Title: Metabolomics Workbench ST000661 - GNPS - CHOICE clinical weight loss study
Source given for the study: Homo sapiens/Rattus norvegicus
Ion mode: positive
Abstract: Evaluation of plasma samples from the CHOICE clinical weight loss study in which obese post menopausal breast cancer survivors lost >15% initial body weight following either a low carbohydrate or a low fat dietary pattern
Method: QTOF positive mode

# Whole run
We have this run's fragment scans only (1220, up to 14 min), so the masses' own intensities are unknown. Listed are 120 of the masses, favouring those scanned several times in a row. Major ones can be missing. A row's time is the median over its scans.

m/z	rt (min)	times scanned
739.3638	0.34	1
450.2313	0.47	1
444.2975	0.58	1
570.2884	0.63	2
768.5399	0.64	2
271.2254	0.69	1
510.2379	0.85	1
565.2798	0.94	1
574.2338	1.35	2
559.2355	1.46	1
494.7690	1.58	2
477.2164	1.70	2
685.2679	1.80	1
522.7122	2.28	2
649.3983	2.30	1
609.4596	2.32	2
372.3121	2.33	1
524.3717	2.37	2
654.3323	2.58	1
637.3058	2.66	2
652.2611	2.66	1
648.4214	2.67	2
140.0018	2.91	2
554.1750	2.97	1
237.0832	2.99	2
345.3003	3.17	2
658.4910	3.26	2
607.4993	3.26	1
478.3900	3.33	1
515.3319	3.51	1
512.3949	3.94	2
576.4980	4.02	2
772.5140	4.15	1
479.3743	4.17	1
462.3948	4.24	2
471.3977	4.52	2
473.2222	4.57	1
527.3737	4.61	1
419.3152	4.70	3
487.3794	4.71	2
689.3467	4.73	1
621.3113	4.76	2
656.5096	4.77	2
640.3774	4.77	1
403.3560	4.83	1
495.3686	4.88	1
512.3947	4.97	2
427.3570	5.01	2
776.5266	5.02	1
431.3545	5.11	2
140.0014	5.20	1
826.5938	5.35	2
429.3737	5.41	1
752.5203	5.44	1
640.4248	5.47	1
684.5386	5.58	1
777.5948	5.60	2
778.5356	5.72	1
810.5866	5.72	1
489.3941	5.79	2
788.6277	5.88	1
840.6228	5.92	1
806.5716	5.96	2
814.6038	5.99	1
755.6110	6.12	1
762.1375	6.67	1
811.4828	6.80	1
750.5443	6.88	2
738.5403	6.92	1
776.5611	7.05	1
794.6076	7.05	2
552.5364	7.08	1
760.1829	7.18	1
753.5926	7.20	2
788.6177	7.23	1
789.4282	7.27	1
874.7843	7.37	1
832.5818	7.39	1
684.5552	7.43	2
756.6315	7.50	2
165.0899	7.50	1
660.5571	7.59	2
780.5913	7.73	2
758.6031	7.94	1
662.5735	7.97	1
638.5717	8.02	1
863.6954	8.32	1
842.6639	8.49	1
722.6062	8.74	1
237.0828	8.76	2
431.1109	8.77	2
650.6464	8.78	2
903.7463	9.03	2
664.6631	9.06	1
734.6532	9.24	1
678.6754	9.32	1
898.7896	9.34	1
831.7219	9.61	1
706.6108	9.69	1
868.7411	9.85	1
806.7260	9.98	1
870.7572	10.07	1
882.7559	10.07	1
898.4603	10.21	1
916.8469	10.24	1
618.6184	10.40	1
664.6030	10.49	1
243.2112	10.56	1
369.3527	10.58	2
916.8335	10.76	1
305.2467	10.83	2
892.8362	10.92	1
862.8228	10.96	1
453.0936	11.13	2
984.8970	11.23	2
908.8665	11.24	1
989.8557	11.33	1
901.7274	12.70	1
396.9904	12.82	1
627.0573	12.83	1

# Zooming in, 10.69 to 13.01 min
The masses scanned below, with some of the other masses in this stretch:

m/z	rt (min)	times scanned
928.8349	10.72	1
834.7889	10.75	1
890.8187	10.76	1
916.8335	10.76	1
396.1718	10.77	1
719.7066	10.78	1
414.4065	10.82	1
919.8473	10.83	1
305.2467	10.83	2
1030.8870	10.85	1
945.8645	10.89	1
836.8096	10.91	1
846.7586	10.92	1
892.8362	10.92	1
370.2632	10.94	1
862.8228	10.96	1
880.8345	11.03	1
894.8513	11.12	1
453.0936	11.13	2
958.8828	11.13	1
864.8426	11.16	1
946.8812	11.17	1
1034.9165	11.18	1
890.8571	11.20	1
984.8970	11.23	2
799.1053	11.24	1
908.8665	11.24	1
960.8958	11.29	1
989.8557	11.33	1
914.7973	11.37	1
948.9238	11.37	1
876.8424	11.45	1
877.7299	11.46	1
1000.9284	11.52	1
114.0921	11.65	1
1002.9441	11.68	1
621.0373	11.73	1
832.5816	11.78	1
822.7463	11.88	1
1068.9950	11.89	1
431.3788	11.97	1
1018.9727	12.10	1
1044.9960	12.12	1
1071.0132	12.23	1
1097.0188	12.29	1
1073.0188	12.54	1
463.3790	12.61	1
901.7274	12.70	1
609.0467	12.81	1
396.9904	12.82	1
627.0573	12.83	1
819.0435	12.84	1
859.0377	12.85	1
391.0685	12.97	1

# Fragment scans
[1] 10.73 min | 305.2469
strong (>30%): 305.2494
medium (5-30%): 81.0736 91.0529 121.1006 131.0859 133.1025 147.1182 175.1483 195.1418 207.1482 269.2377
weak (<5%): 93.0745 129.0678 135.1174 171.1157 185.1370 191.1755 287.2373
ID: Composition C20H33O2+; not identified further.

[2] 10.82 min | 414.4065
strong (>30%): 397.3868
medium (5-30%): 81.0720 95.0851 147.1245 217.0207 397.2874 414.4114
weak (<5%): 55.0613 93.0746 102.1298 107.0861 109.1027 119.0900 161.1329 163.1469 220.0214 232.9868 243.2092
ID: Fragments with one fitting formula: 147.1245 C5H15N4O+, 95.0851 C7H11+. Formula: undetermined. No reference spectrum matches.

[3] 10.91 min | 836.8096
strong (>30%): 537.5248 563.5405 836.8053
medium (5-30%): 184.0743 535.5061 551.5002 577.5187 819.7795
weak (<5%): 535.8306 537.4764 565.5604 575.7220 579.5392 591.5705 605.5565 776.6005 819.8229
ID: Tentative composition C53H106NO5+.
Peaks: 537.5248 C35H69O3+; 563.5405 C37H71O3+; 591.5705 C39H75O3+; 819.7795 C53H103O5+ loss of NH3; 836.8053 precursor

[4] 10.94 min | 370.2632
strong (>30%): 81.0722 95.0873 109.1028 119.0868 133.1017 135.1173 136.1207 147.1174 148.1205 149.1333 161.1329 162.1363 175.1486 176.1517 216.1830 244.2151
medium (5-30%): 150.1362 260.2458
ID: Fragments with one fitting formula: 161.1329 C12H17+, 149.1333 C11H17+, 147.1174 C11H15+, 135.1173 C10H15+, 133.1017 C10H13+. Formula: undetermined. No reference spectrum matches.

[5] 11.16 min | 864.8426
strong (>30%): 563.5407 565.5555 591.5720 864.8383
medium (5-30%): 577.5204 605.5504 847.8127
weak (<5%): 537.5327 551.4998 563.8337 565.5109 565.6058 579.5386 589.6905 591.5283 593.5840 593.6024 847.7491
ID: Tentative composition C55H110NO5+.
Peaks: 563.5407 C37H71O3+; 565.5555 C37H73O3+; 591.5720 C39H75O3+; 847.8127 C55H107O5+ loss of NH3; 864.8383 precursor

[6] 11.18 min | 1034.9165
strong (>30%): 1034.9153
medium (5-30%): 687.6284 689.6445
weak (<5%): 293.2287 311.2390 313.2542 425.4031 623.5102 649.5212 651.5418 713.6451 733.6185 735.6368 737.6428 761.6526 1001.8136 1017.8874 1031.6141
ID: Tentative composition C67H120NO6+.
Peaks: 311.2390 C22H31O+; 649.5212 C43H69O4+; 687.6284 C45H83O4+; 689.6445 C45H85O4+; 713.6451 C47H85O4+; 733.6185 C49H81O4+; 737.6428 C49H85O4+; 1017.8874 C67H117O6+ loss of NH3; 1034.9153 precursor

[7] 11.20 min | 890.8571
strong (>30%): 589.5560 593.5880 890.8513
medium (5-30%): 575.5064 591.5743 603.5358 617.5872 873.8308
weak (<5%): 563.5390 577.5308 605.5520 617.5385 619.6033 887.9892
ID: Tentative composition C57H112NO5+.
Peaks: 589.5560 C39H73O3+; 591.5743 C39H75O3+; 593.5880 C39H77O3+; 617.5872 C41H77O3+; 873.8308 C57H109O5+ loss of NH3; 890.8513 precursor

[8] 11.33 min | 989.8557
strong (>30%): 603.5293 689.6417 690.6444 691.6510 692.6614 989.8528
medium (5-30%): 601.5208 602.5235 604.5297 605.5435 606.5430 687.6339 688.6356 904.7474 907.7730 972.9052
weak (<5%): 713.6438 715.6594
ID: Tentative composition C63H114NaO6+. This ion alone may not settle the call.

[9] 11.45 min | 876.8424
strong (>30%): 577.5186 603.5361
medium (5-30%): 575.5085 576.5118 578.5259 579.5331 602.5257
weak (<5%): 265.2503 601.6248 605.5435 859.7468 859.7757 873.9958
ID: Ion C56H110NO5+, likely [M+NH4]+ of C56H106O5; structure open. Confidence 0.90. Class: Glycerolipids.
Peaks: 577.5186 C37H69O4+; 579.5331 C37H71O4+

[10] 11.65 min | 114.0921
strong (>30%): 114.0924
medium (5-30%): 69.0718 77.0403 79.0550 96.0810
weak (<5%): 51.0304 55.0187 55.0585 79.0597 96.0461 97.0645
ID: Tentative composition C6H12NO+. This spectrum alone may not be enough to confirm it.

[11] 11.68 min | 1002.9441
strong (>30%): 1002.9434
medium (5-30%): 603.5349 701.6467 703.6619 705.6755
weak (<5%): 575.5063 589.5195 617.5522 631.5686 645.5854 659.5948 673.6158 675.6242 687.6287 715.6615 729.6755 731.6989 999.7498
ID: Lipid: TG 61:2 (C64H120O6, [M+NH4]+).
Peaks: 575.5063 C37H67O4+; 589.5195 C38H69O4+; 603.5349 C39H71O4+; 617.5522 C40H73O4+; 631.5686 C41H75O4+; 645.5854 C42H77O4+; 659.5948 C43H79O4+; 673.6158 C44H81O4+; 687.6287 C45H83O4+; 701.6467 C46H85O4+; 703.6619 C46H87O4+; 705.6755 C46H89O4+; 715.6615 C47H87O4+; 729.6755 C48H89O4+; 1002.9434 precursor

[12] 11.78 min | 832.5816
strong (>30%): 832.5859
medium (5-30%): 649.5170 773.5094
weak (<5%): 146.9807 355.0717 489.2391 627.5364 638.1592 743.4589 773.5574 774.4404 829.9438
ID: Ion C46H84NNaO8P+, likely [M+Na]+ of C46H84NO8P; structure open. Confidence 0.78. Class: Glycerophospholipids.
Peaks: 489.2391 C25H39NaO6P+; 773.5094 C43H75NaO8P+ loss of C3H9N; 832.5859 precursor

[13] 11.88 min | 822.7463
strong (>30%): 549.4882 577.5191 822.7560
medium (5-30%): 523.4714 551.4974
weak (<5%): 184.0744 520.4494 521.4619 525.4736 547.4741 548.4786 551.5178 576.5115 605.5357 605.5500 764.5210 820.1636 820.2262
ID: Tentative composition C51H98NO6+. The selected precursor is its M+2 isotope peak. Confidence 0.50.

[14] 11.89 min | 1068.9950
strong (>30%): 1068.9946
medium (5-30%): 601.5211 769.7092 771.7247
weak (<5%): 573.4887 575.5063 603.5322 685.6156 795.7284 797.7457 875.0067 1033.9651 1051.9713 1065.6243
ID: Ion C69H130NO6+, likely [M+NH4]+ of C69H126O6; structure open. Confidence 0.98. Class: Glycerolipids.
Peaks: 601.5211 C39H69O4+; 769.7092 C51H93O4+; 771.7247 C51H95O4+; 795.7284 C53H95O4+; 1051.9713 C69H127O6+ loss of NH3; 1068.9946 precursor

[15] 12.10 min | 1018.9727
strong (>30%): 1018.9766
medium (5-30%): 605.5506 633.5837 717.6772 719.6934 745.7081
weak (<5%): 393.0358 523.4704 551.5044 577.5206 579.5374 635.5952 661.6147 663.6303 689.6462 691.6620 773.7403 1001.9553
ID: [M+NH4]+ of TG 62:1, C65H124O6 (rule-based lipid annotation).
Peaks: 577.5206 C37H69O4+; 579.5374 C37H71O4+; 605.5506 C39H73O4+; 633.5837 C41H77O4+; 635.5952 C41H79O4+; 661.6147 C43H81O4+; 663.6303 C43H83O4+; 689.6462 C45H85O4+; 691.6620 C45H87O4+; 717.6772 C47H89O4+; 719.6934 C47H91O4+; 745.7081 C49H93O4+; 773.7403 C51H97O4+; 1001.9553 C65H125O6+ loss of NH3; 1018.9766 precursor

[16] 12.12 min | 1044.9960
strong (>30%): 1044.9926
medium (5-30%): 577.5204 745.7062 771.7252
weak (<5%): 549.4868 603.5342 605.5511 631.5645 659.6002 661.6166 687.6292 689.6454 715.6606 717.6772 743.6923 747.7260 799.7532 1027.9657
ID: Tentative composition C67H130NO6+.
Peaks: 577.5204 C37H69O4+; 603.5342 C39H71O4+; 605.5511 C39H73O4+; 631.5645 C41H75O4+; 659.6002 C43H79O4+; 661.6166 C43H81O4+; 687.6292 C45H83O4+; 689.6454 C45H85O4+; 715.6606 C47H87O4+; 717.6772 C47H89O4+; 743.6923 C49H91O4+; 745.7062 C49H93O4+; 747.7260 C49H95O4+; 771.7252 C51H95O4+; 799.7532 C53H99O4+; 1027.9657 C67H127O6+ loss of NH3; 1044.9926 precursor

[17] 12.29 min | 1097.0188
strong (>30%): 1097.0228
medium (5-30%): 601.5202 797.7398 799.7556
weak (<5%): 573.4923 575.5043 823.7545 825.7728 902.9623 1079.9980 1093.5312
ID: Ion C71H134NO6+, likely [M+NH4]+ of C71H130O6; structure open. Confidence 0.98. Class: Glycerolipids.
Peaks: 797.7398 C53H97O4+; 799.7556 C53H99O4+; 823.7545 C55H99O4+; 825.7728 C55H101O4+; 902.9623 C61H124NO2+; 1079.9980 C71H131O6+ loss of NH3; 1097.0228 precursor

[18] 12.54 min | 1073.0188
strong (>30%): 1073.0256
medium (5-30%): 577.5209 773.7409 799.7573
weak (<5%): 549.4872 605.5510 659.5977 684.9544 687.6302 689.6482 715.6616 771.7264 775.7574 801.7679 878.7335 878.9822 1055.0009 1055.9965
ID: Tentative composition C69H134NO6+.
Peaks: 605.5510 C39H73O4+; 659.5977 C43H79O4+; 687.6302 C45H83O4+; 715.6616 C47H87O4+; 771.7264 C51H95O4+; 773.7409 C51H97O4+; 775.7574 C51H99O4+; 799.7573 C53H99O4+; 801.7679 C53H101O4+; 1055.9965 C69H131O6+ loss of NH3; 1073.0256 precursor

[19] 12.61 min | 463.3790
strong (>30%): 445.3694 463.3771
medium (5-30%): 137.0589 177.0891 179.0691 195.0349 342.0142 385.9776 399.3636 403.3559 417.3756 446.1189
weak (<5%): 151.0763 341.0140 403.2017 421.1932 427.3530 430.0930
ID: Neutral losses: H2O to 445.3694. Candidate ion formulas, none certain: C29H51O4+, score 0.90. If right, neutral C29H50O4, [M+H]+. Under C29H51O4+: fragment formulas: 445.3694 C29H49O3+, 417.3756 C28H49O2+, 403.3559 C27H47O2+, 399.3636 C28H47O+. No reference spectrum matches.

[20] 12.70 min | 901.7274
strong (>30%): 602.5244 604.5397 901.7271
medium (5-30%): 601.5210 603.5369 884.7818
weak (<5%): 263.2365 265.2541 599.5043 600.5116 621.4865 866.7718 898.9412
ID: Tentative composition C57H98NaO6+. This spectrum alone may not be enough to confirm it. Confidence 0.66.

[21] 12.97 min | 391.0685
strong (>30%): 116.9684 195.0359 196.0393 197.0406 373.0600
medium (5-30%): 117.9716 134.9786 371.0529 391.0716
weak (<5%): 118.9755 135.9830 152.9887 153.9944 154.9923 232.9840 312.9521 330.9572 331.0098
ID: The ion at 196.0393 would be the monomer if this is a proton-bound dimer. Candidate ion formulas, none certain: C14H14F3N4O4S+, score 0.23; C14H16N4NaO6S+, score 0.12. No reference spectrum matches.

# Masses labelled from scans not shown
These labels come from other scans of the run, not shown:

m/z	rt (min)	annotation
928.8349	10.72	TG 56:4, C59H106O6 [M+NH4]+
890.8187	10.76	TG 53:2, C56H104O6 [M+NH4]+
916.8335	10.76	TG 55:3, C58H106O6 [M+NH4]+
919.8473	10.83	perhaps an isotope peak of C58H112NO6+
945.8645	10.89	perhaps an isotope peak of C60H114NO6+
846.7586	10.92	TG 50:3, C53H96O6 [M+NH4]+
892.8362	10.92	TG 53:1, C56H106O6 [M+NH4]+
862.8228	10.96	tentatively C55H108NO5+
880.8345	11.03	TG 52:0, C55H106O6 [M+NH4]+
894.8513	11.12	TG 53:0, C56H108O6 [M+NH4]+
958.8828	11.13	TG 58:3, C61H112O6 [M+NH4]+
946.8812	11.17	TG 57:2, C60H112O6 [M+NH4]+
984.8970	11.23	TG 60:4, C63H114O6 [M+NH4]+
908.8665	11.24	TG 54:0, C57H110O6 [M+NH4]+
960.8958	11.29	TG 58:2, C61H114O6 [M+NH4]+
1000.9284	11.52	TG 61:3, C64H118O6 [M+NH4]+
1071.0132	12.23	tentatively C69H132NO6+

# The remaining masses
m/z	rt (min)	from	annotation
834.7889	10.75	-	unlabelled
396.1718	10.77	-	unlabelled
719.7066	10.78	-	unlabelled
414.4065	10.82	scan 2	unlabelled
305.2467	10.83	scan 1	probably C20H33O2+
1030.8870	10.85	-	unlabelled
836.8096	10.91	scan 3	tentatively C53H106NO5+
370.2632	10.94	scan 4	unlabelled
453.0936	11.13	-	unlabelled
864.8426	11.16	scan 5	tentatively C55H110NO5+
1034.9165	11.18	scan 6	tentatively C67H120NO6+
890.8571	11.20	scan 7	tentatively C57H112NO5+
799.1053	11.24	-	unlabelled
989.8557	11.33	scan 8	tentatively C63H114NaO6+
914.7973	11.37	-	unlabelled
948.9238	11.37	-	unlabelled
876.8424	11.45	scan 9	probably C56H106O5 [M+NH4]+
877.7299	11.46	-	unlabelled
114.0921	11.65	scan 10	tentatively C6H12NO+
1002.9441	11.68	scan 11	TG 61:2, C64H120O6 [M+NH4]+
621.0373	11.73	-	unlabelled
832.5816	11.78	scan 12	probably C46H84NO8P [M+Na]+
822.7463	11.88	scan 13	perhaps an isotope peak of C51H98NO6+
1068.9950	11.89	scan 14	probably C69H126O6 [M+NH4]+
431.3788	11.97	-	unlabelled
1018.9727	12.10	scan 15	TG 62:1, C65H124O6 [M+NH4]+
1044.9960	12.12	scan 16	tentatively C67H130NO6+
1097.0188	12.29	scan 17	probably C71H130O6 [M+NH4]+
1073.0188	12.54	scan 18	tentatively C69H134NO6+
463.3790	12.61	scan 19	unlabelled
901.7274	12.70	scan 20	tentatively C57H98NaO6+
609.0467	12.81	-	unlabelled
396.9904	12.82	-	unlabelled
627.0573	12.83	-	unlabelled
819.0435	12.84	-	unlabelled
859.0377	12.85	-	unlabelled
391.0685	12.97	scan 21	unlabelled